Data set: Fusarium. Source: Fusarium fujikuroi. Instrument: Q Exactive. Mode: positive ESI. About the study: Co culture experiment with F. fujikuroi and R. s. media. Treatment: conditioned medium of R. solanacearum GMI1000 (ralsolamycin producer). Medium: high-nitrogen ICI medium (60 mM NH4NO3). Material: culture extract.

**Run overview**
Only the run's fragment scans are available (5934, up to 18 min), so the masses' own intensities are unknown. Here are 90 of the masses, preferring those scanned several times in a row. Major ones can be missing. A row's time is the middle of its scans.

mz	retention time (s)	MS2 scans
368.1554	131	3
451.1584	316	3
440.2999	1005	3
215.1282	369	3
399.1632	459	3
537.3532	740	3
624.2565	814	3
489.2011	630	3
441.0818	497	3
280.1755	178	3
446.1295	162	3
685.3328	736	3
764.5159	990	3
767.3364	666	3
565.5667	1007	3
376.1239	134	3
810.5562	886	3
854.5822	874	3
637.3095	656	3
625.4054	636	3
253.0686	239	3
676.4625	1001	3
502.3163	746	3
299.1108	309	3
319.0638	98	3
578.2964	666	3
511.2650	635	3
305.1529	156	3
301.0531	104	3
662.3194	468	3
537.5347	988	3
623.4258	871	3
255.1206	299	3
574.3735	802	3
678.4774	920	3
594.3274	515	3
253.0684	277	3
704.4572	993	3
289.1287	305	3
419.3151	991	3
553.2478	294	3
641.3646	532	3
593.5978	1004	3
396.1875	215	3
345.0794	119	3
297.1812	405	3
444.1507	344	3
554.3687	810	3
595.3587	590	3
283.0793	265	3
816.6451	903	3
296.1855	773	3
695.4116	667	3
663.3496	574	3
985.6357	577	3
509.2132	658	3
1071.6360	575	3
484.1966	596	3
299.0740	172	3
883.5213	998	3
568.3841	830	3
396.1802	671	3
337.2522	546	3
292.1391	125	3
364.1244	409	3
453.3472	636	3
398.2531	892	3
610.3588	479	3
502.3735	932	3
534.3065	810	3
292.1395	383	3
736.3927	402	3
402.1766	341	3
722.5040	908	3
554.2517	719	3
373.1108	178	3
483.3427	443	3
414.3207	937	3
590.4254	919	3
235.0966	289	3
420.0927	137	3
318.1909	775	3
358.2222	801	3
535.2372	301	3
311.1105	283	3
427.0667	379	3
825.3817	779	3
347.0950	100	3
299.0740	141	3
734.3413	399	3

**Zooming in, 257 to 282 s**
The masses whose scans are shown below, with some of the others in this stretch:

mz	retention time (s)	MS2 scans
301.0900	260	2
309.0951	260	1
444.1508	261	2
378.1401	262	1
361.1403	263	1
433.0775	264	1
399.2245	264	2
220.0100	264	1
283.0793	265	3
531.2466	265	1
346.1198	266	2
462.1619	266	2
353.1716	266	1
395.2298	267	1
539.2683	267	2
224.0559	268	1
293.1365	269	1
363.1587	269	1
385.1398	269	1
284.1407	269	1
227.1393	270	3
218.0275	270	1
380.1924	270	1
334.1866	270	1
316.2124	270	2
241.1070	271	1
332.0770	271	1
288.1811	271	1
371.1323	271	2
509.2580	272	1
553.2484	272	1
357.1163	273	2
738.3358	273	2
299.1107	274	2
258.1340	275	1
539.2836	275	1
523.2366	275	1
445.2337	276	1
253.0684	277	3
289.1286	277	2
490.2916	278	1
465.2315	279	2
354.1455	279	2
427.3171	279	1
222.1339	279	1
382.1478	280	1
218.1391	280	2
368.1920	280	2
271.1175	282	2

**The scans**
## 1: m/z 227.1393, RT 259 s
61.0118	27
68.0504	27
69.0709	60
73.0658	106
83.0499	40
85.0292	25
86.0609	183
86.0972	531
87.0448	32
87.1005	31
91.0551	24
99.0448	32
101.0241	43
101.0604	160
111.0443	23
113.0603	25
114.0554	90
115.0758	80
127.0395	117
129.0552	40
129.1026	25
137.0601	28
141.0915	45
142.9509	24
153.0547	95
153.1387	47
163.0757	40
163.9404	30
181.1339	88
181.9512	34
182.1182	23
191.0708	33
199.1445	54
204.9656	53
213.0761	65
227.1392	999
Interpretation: Best ion formula, uncertain: C11H19N2O3+. Class: Carboxylic acids and derivatives.
Fragment ions: m/z 227.1392 precursor | m/z 199.1445 C10H19N2O2+ loss of CO | m/z 182.1182 C10H16NO2+ loss of CH3NO | m/z 181.1339 C10H17N2O+ loss of CH2O2 | m/z 163.0757 C10H11O2+ | m/z 153.1387 C9H17N2+ loss of C2H2O3 | m/z 153.0547 C8H9O3+ loss of C3H10N2 | m/z 141.0915 C8H13O2+ loss of C3H6N2O | m/z 137.0601 C8H9O2+ loss of C3H10N2O | m/z 129.1026 C6H13N2O+ loss of C5H6O2 | m/z 129.0552 C6H9O3+ loss of C5H10N2 | m/z 127.0395 C6H7O3+ loss of C5H12N2 | m/z 115.0758 C6H11O2+ loss of C5H8N2O | m/z 114.0554 C5H8NO2+ loss of C6H11NO | m/z 113.0603 C6H9O2+ loss of C5H10N2O | m/z 111.0443 C6H7O2+ loss of C5H12N2O | m/z 101.0604 C5H9O2+ loss of C6H10N2O | m/z 101.0241 C4H5O3+ loss of C7H14N2 | m/z 99.0448 C5H7O2+ loss of C6H12N2O | m/z 91.0551 C7H7+ loss of C4H12N2O3 | m/z 87.0448 C4H7O2+ loss of C7H12N2O | m/z 86.0972 C5H12N+ loss of C6H7NO3 | m/z 86.0609 C4H8NO+ loss of C7H11NO2 | m/z 85.0292 C4H5O2+ loss of C7H14N2O | m/z 83.0499 C5H7O+ loss of C6H12N2O2 | m/z 73.0658 C4H9O+ loss of C7H10N2O2 | m/z 69.0709 C5H9+ loss of C6H10N2O3 | m/z 68.0504 C4H6N+ loss of C7H13NO3

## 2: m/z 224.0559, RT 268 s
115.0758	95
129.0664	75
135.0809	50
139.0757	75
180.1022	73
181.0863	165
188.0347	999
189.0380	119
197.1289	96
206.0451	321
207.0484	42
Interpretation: Best ion formula, uncertain: C10H10NO5+. This ion alone may not settle the call.
Fragment ions: m/z 206.0451 C10H8NO4+ loss of H2O | m/z 188.0347 C10H6NO3+ loss of 2 H2O

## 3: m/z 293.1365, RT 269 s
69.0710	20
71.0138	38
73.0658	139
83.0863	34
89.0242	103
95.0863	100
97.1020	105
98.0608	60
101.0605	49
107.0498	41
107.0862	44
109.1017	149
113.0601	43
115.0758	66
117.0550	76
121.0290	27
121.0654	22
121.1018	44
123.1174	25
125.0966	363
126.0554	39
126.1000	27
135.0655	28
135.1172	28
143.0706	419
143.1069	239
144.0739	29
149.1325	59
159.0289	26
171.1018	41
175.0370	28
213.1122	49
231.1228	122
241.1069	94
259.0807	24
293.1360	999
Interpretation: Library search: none. No confident formula. Low-mass fragments fit 149.1325 C11H17+, 143.1069 C8H15O2+, 135.1172 C10H15+, 126.0554 C6H8NO2+, 125.0966 C8H13O+, 123.1174 C9H15+, 121.1018 C9H13+, 121.0654 C8H9O+, 117.0550 C5H9O3+, 115.0758 C6H11O2+, 113.0601 C6H9O2+, 109.1017 C8H13+, 107.0862 C8H11+, 107.0498 C7H7O+, 101.0605 C5H9O2+, 98.0608 C5H8NO+, 97.1020 C7H13+, 95.0863 C7H11+, 89.0242 C3H5O3+, 83.0863 C6H11+.

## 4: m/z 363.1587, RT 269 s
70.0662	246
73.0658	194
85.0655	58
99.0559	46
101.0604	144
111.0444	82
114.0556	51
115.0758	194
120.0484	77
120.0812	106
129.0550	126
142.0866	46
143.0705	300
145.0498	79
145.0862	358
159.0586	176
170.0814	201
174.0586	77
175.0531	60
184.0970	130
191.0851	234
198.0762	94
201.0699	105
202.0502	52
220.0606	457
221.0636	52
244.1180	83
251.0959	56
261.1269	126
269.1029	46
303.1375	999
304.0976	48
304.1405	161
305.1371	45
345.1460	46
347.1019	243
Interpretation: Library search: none. No confident formula. Low-mass fragments fit 145.0862 C7H13O3+, 129.0550 C6H9O3+, 120.0812 C8H10N+, 115.0758 C6H11O2+, 114.0556 C5H8NO2+, 111.0444 C6H7O2+, 101.0604 C5H9O2+, 85.0655 C5H9O+.

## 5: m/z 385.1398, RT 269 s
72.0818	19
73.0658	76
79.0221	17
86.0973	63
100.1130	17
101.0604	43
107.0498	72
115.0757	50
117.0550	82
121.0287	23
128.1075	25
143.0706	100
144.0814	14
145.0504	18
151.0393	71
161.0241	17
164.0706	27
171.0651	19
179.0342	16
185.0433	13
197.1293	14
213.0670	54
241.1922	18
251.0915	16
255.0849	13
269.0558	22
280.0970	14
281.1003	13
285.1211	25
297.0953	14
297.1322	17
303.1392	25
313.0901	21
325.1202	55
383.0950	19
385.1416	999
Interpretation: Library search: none. No confident formula. Precursor loses C2H4O2 to 325.1202. Low-mass fragments fit 144.0814 C10H10N+, 128.1075 C7H14NO+, 117.0550 C5H9O3+, 115.0757 C6H11O2+, 107.0498 C7H7O+, 101.0604 C5H9O2+, 100.1130 C6H14N+, 86.0973 C5H12N+. Commonly read as 86.0973 (leucine or isoleucine immonium), though other structures fit.

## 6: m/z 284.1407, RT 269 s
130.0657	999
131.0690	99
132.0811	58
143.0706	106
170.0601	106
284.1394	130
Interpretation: C16H17N3O2, seen as [M+H]+. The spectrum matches cyclo(L-Trp-L-Pro), N12CCCC1C(=O)NC(Cc1c[nH]c3ccccc13)C2=O (MSI level 2). Compound class: Organic acids and derivatives / Carboxylic acids and derivatives.
Fragment ions: m/z 284.1394 precursor | m/z 170.0601 C11H8NO+ loss of C5H10N2O | m/z 132.0811 C9H10N+ from *Cc1c[nH]c2ccccc12 | m/z 130.0657 C9H8N+ indolylmethyl (quinolinium)

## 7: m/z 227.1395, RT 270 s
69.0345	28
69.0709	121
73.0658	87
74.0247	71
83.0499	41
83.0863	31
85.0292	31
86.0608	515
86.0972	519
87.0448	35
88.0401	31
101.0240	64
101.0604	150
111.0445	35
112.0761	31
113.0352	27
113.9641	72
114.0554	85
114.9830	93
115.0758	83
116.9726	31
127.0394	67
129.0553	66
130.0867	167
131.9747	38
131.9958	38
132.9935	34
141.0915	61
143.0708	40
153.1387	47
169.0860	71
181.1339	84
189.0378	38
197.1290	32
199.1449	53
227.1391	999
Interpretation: Best ion formula, uncertain: C11H19N2O3+. Class: Carboxylic acids and derivatives.
Fragment ions: m/z 227.1391 precursor | m/z 199.1449 C10H19N2O2+ loss of CO | m/z 197.1290 C10H17N2O2+ loss of CH2O | m/z 181.1339 C10H17N2O+ loss of CH2O2 | m/z 169.0860 C9H13O3+ loss of C2H6N2 | m/z 153.1387 C9H17N2+ loss of C2H2O3 | m/z 141.0915 C8H13O2+ loss of C3H6N2O | m/z 130.0867 C6H12NO2+ loss of C5H7NO | m/z 129.0553 C6H9O3+ loss of C5H10N2 | m/z 127.0394 C6H7O3+ loss of C5H12N2 | m/z 115.0758 C6H11O2+ loss of C5H8N2O | m/z 114.0554 C5H8NO2+ loss of C6H11NO | m/z 113.0352 C4H5N2O2+ loss of C7H14O | m/z 112.0761 C6H10NO+ loss of C5H9NO2 | m/z 111.0445 C6H7O2+ loss of C5H12N2O | m/z 101.0604 C5H9O2+ loss of C6H10N2O | m/z 101.0240 C4H5O3+ loss of C7H14N2 | m/z 88.0401 C3H6NO2+ loss of C8H13NO | m/z 87.0448 C4H7O2+ loss of C7H12N2O | m/z 86.0972 C5H12N+ loss of C6H7NO3 | m/z 86.0608 C4H8NO+ loss of C7H11NO2 | m/z 85.0292 C4H5O2+ loss of C7H14N2O | m/z 83.0863 C6H11+ loss of C5H8N2O3 | m/z 83.0499 C5H7O+ loss of C6H12N2O2 | m/z 74.0247 C2H4NO2+ loss of C9H15NO | m/z 73.0658 C4H9O+ loss of C7H10N2O2 | m/z 69.0709 C5H9+ loss of C6H10N2O3 | m/z 69.0345 C4H5O+ loss of C7H14N2O2

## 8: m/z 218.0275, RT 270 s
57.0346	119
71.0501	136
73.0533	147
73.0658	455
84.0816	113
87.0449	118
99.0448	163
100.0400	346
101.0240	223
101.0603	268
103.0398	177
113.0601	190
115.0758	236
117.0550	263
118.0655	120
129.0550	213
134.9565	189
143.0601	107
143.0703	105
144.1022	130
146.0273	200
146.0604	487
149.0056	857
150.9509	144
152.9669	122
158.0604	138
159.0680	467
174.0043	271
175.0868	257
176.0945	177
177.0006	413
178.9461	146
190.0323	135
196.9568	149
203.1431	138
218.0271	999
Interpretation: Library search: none. No confident formula. Precursor loses CO to 190.0323.

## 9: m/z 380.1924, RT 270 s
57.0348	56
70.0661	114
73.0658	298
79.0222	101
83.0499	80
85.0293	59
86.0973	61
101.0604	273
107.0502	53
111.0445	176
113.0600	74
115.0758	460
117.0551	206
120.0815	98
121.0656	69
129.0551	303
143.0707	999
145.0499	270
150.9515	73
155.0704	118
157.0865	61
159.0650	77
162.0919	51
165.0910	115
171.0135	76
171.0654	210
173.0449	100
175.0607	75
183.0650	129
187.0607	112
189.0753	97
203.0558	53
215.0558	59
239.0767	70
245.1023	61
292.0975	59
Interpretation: Best ion formula, uncertain: C16H30NO9+. This scan alone may not settle the call.
Fragment ions: m/z 245.1023 C11H17O6+ loss of C5H13NO3 | m/z 239.0767 C8H15O8+ loss of C8H15NO | m/z 203.0558 C8H11O6+ loss of C8H19NO3 | m/z 187.0607 C8H11O5+ loss of C8H19NO4 | m/z 183.0650 C9H11O4+ | m/z 175.0607 C7H11O5+ | m/z 173.0449 C7H9O5+ | m/z 171.0654 C8H11O4+ | m/z 165.0910 C10H13O2+ | m/z 162.0919 C10H12NO+ | m/z 159.0650 C7H11O4+ | m/z 157.0865 C8H13O3+ | m/z 155.0704 C8H11O3+ | m/z 145.0499 C6H9O4+ | m/z 129.0551 C6H9O3+ | m/z 121.0656 C8H9O+ | m/z 117.0551 C5H9O3+ | m/z 115.0758 C6H11O2+ | m/z 113.0600 C6H9O2+ | m/z 111.0445 C6H7O2+ | m/z 107.0502 C7H7O+ | m/z 101.0604 C5H9O2+ | m/z 85.0293 C4H5O2+ | m/z 83.0499 C5H7O+ | m/z 73.0658 C4H9O+

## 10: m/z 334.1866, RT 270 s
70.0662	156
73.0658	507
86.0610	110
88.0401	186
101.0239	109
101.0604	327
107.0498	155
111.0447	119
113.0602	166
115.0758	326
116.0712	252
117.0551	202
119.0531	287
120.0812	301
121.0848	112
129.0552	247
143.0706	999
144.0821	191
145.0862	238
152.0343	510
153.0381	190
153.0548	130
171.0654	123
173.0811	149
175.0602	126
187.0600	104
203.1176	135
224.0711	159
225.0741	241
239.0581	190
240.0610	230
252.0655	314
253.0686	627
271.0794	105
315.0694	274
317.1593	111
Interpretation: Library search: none. No confident formula. Low-mass fragments fit 145.0862 C7H13O3+, 129.0552 C6H9O3+, 120.0812 C8H10N+, 117.0551 C5H9O3+, 116.0712 C5H10NO2+, 115.0758 C6H11O2+, 113.0602 C6H9O2+, 111.0447 C6H7O2+, 107.0498 C7H7O+, 101.0604 C5H9O2+, 101.0239 C4H5O3+, 88.0401 C3H6NO2+, 86.0610 C4H8NO+. Commonly read as 120.0812 (phenylalanine immonium), though other structures fit.

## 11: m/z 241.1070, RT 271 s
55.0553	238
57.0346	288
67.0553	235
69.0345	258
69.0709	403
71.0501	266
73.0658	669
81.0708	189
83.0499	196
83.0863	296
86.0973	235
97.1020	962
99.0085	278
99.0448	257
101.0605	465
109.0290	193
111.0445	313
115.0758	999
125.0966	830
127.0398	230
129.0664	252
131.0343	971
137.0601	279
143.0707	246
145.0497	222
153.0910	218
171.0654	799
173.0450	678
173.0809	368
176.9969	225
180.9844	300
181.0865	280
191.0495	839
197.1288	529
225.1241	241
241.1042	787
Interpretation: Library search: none. No confident formula. Precursor loses C2H4O2 to 181.0865, C5H8 to 173.0450. Low-mass fragments fit 131.0343 C5H7O4+, 127.0398 C6H7O3+, 125.0966 C8H13O+, 115.0758 C6H11O2+, 111.0445 C6H7O2+, 109.0290 C6H5O2+, 101.0605 C5H9O2+, 99.0448 C5H7O2+, 99.0085 C4H3O3+, 97.1020 C7H13+, 86.0973 C5H12N+, 83.0863 C6H11+, 83.0499 C5H7O+, 81.0708 C6H9+, 71.0501 C4H7O+. Commonly read as 86.0973 (leucine or isoleucine immonium), though other structures fit.

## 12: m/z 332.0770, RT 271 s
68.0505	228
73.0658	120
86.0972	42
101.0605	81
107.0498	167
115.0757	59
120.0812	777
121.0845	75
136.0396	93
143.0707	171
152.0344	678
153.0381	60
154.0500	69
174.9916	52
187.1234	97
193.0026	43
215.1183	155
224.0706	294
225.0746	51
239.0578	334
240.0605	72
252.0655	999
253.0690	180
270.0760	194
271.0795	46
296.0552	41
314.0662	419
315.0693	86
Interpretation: Ion C16H14NO7+; neutral C16H13NO7, RDBE 11; structure open.
Fragment ions: m/z 314.0662 C16H12NO6+ loss of H2O | m/z 296.0552 C16H10NO5+ loss of 2 H2O | m/z 270.0760 C15H12NO4+ loss of CH2O3 | m/z 252.0655 C15H10NO3+ loss of CH4O4 | m/z 239.0578 C14H9NO3+• | m/z 224.0706 C14H10NO2+ loss of C2H4O5 | m/z 154.0500 C7H8NO3+ loss of C9H6O4 | m/z 152.0344 C7H6NO3+ loss of C9H8O4 | m/z 136.0396 C7H6NO2+ loss of C9H8O5 | m/z 120.0812 C8H10N+ | m/z 107.0498 C7H7O+ | m/z 68.0505 C4H6N+

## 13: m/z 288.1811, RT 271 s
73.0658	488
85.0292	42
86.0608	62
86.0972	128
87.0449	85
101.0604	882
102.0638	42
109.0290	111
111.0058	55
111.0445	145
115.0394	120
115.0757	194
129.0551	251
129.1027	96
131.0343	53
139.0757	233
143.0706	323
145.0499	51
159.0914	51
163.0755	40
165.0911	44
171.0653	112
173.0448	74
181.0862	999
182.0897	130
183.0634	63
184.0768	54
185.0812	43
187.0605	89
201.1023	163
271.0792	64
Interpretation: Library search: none. No confident formula. Low-mass fragments fit 129.1027 C6H13N2O+, 129.0551 C6H9O3+, 115.0757 C6H11O2+, 115.0394 C5H7O3+, 111.0445 C6H7O2+, 101.0604 C5H9O2+, 87.0449 C4H7O2+, 86.0972 C5H12N+, 86.0608 C4H8NO+.

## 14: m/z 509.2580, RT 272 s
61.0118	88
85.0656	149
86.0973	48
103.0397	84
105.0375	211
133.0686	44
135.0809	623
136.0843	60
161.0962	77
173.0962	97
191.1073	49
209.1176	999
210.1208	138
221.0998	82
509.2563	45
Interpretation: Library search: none. No confident formula. Low-mass fragments fit 135.0809 C9H11O+, 103.0397 C4H7O3+, 85.0656 C5H9O+.

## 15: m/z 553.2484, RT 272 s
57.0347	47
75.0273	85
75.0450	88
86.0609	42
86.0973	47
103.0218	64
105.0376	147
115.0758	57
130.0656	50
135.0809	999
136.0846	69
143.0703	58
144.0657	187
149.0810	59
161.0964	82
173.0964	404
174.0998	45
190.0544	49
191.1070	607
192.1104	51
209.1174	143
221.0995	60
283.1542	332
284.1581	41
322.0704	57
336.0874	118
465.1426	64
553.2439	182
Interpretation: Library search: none. No confident formula. Low-mass fragments fit 144.0657 C6H10NO3+, 135.0809 C9H11O+, 115.0758 C6H11O2+, 75.0450 C3H7O2+.

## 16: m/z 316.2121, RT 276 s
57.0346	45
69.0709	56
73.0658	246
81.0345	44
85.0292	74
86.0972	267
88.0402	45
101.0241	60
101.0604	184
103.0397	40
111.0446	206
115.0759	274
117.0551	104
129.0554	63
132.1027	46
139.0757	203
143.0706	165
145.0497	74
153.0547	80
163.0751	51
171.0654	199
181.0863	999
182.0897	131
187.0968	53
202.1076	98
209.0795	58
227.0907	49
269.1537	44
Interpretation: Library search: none. Formula candidates: C16H30NO5+, score 0.47. Low-mass fragments fit 129.0554 C6H9O3+, 117.0551 C5H9O3+, 115.0759 C6H11O2+, 111.0446 C6H7O2+, 101.0604 C5H9O2+, 101.0241 C4H5O3+, 86.0972 C5H12N+, 85.0292 C4H5O2+. Commonly read as 86.0972 (leucine or isoleucine immonium), though other structures fit.

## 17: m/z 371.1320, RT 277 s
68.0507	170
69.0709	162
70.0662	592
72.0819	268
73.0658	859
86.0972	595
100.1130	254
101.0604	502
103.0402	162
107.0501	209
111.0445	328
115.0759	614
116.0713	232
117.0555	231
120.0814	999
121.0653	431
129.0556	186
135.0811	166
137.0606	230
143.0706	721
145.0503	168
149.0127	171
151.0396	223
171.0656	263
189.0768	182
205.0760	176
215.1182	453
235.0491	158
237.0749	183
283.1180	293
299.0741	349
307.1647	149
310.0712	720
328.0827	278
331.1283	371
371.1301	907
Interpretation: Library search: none. No confident formula. Low-mass fragments fit 137.0606 C8H9O2+, 135.0811 C9H11O+, 129.0556 C6H9O3+, 121.0653 C8H9O+, 120.0814 C8H10N+, 117.0555 C5H9O3+, 116.0713 C5H10NO2+, 115.0759 C6H11O2+, 111.0445 C6H7O2+, 107.0501 C7H7O+, 101.0604 C5H9O2+, 100.1130 C6H14N+, 86.0972 C5H12N+. Commonly read as 120.0814 (phenylalanine immonium), 86.0972 (leucine or isoleucine immonium), though other structures fit.

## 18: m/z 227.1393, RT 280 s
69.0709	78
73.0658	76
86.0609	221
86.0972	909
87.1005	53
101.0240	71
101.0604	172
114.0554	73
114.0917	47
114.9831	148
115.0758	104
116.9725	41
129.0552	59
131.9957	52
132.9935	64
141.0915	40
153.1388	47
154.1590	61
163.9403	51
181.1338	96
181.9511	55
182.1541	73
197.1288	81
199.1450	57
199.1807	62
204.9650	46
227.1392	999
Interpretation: C11H19N2O3+; most likely C11H18N2O3 as [M+H]+. No structure assigned. Class: Carboxylic acids and derivatives.
Chance of each structure for C11H18N2O3 [M+H]+: CCC(C)C1NC(=O)C2C(O)CCN2C1=O (0.06) | CC(C)CC1NC(=O)C2C(O)CCN2C1=O (0.04) | not listed (0.90)
Fragment ions: m/z 227.1392 precursor | m/z 199.1450 C10H19N2O2+ loss of CO | m/z 197.1288 C10H17N2O2+ loss of CH2O | m/z 181.1338 C10H17N2O+ loss of CH2O2 | m/z 153.1388 C9H17N2+ loss of C2H2O3 | m/z 141.0915 C8H13O2+ loss of C3H6N2O | m/z 129.0552 C6H9O3+ loss of C5H10N2 | m/z 115.0758 C6H11O2+ loss of C5H8N2O | m/z 114.0917 C6H12NO+ loss of C5H7NO2 | m/z 114.0554 C5H8NO2+ loss of C6H11NO | m/z 101.0604 C5H9O2+ loss of C6H10N2O | m/z 101.0240 C4H5O3+ loss of C7H14N2 | m/z 86.0972 C5H12N+ loss of C6H7NO3 | m/z 86.0609 C4H8NO+ loss of C7H11NO2 | m/z 73.0658 C4H9O+ loss of C7H10N2O2 | m/z 69.0709 C5H9+ loss of C6H10N2O3

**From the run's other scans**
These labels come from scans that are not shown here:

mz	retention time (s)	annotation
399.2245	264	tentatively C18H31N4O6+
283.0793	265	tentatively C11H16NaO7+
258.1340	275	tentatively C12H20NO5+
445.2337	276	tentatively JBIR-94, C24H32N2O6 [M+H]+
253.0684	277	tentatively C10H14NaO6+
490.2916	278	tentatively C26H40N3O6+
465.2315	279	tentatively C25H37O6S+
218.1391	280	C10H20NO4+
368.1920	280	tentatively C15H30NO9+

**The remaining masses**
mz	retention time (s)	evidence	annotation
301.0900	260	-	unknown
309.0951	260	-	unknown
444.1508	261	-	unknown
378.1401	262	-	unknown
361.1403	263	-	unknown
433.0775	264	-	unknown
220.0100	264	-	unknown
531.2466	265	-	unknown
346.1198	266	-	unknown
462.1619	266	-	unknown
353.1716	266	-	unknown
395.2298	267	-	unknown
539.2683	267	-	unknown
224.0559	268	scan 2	tentatively C10H10NO5+
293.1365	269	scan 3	unknown
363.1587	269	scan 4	unknown
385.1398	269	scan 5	unknown
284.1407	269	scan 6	putatively cyclo(L-Trp-L-Pro), C16H17N3O2 [M+H]+
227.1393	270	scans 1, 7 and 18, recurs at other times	probably C11H18N2O3 [M+H]+ (perhaps background, or a peak's tail)
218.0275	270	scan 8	unknown
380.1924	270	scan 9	tentatively C16H30NO9+
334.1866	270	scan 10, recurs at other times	unknown (perhaps background, or a peak's tail)
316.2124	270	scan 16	unknown
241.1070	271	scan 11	unknown
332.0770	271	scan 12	C16H14NO7+
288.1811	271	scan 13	unknown
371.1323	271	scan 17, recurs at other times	unknown (perhaps background, or a peak's tail)
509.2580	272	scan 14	unknown
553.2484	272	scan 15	unknown
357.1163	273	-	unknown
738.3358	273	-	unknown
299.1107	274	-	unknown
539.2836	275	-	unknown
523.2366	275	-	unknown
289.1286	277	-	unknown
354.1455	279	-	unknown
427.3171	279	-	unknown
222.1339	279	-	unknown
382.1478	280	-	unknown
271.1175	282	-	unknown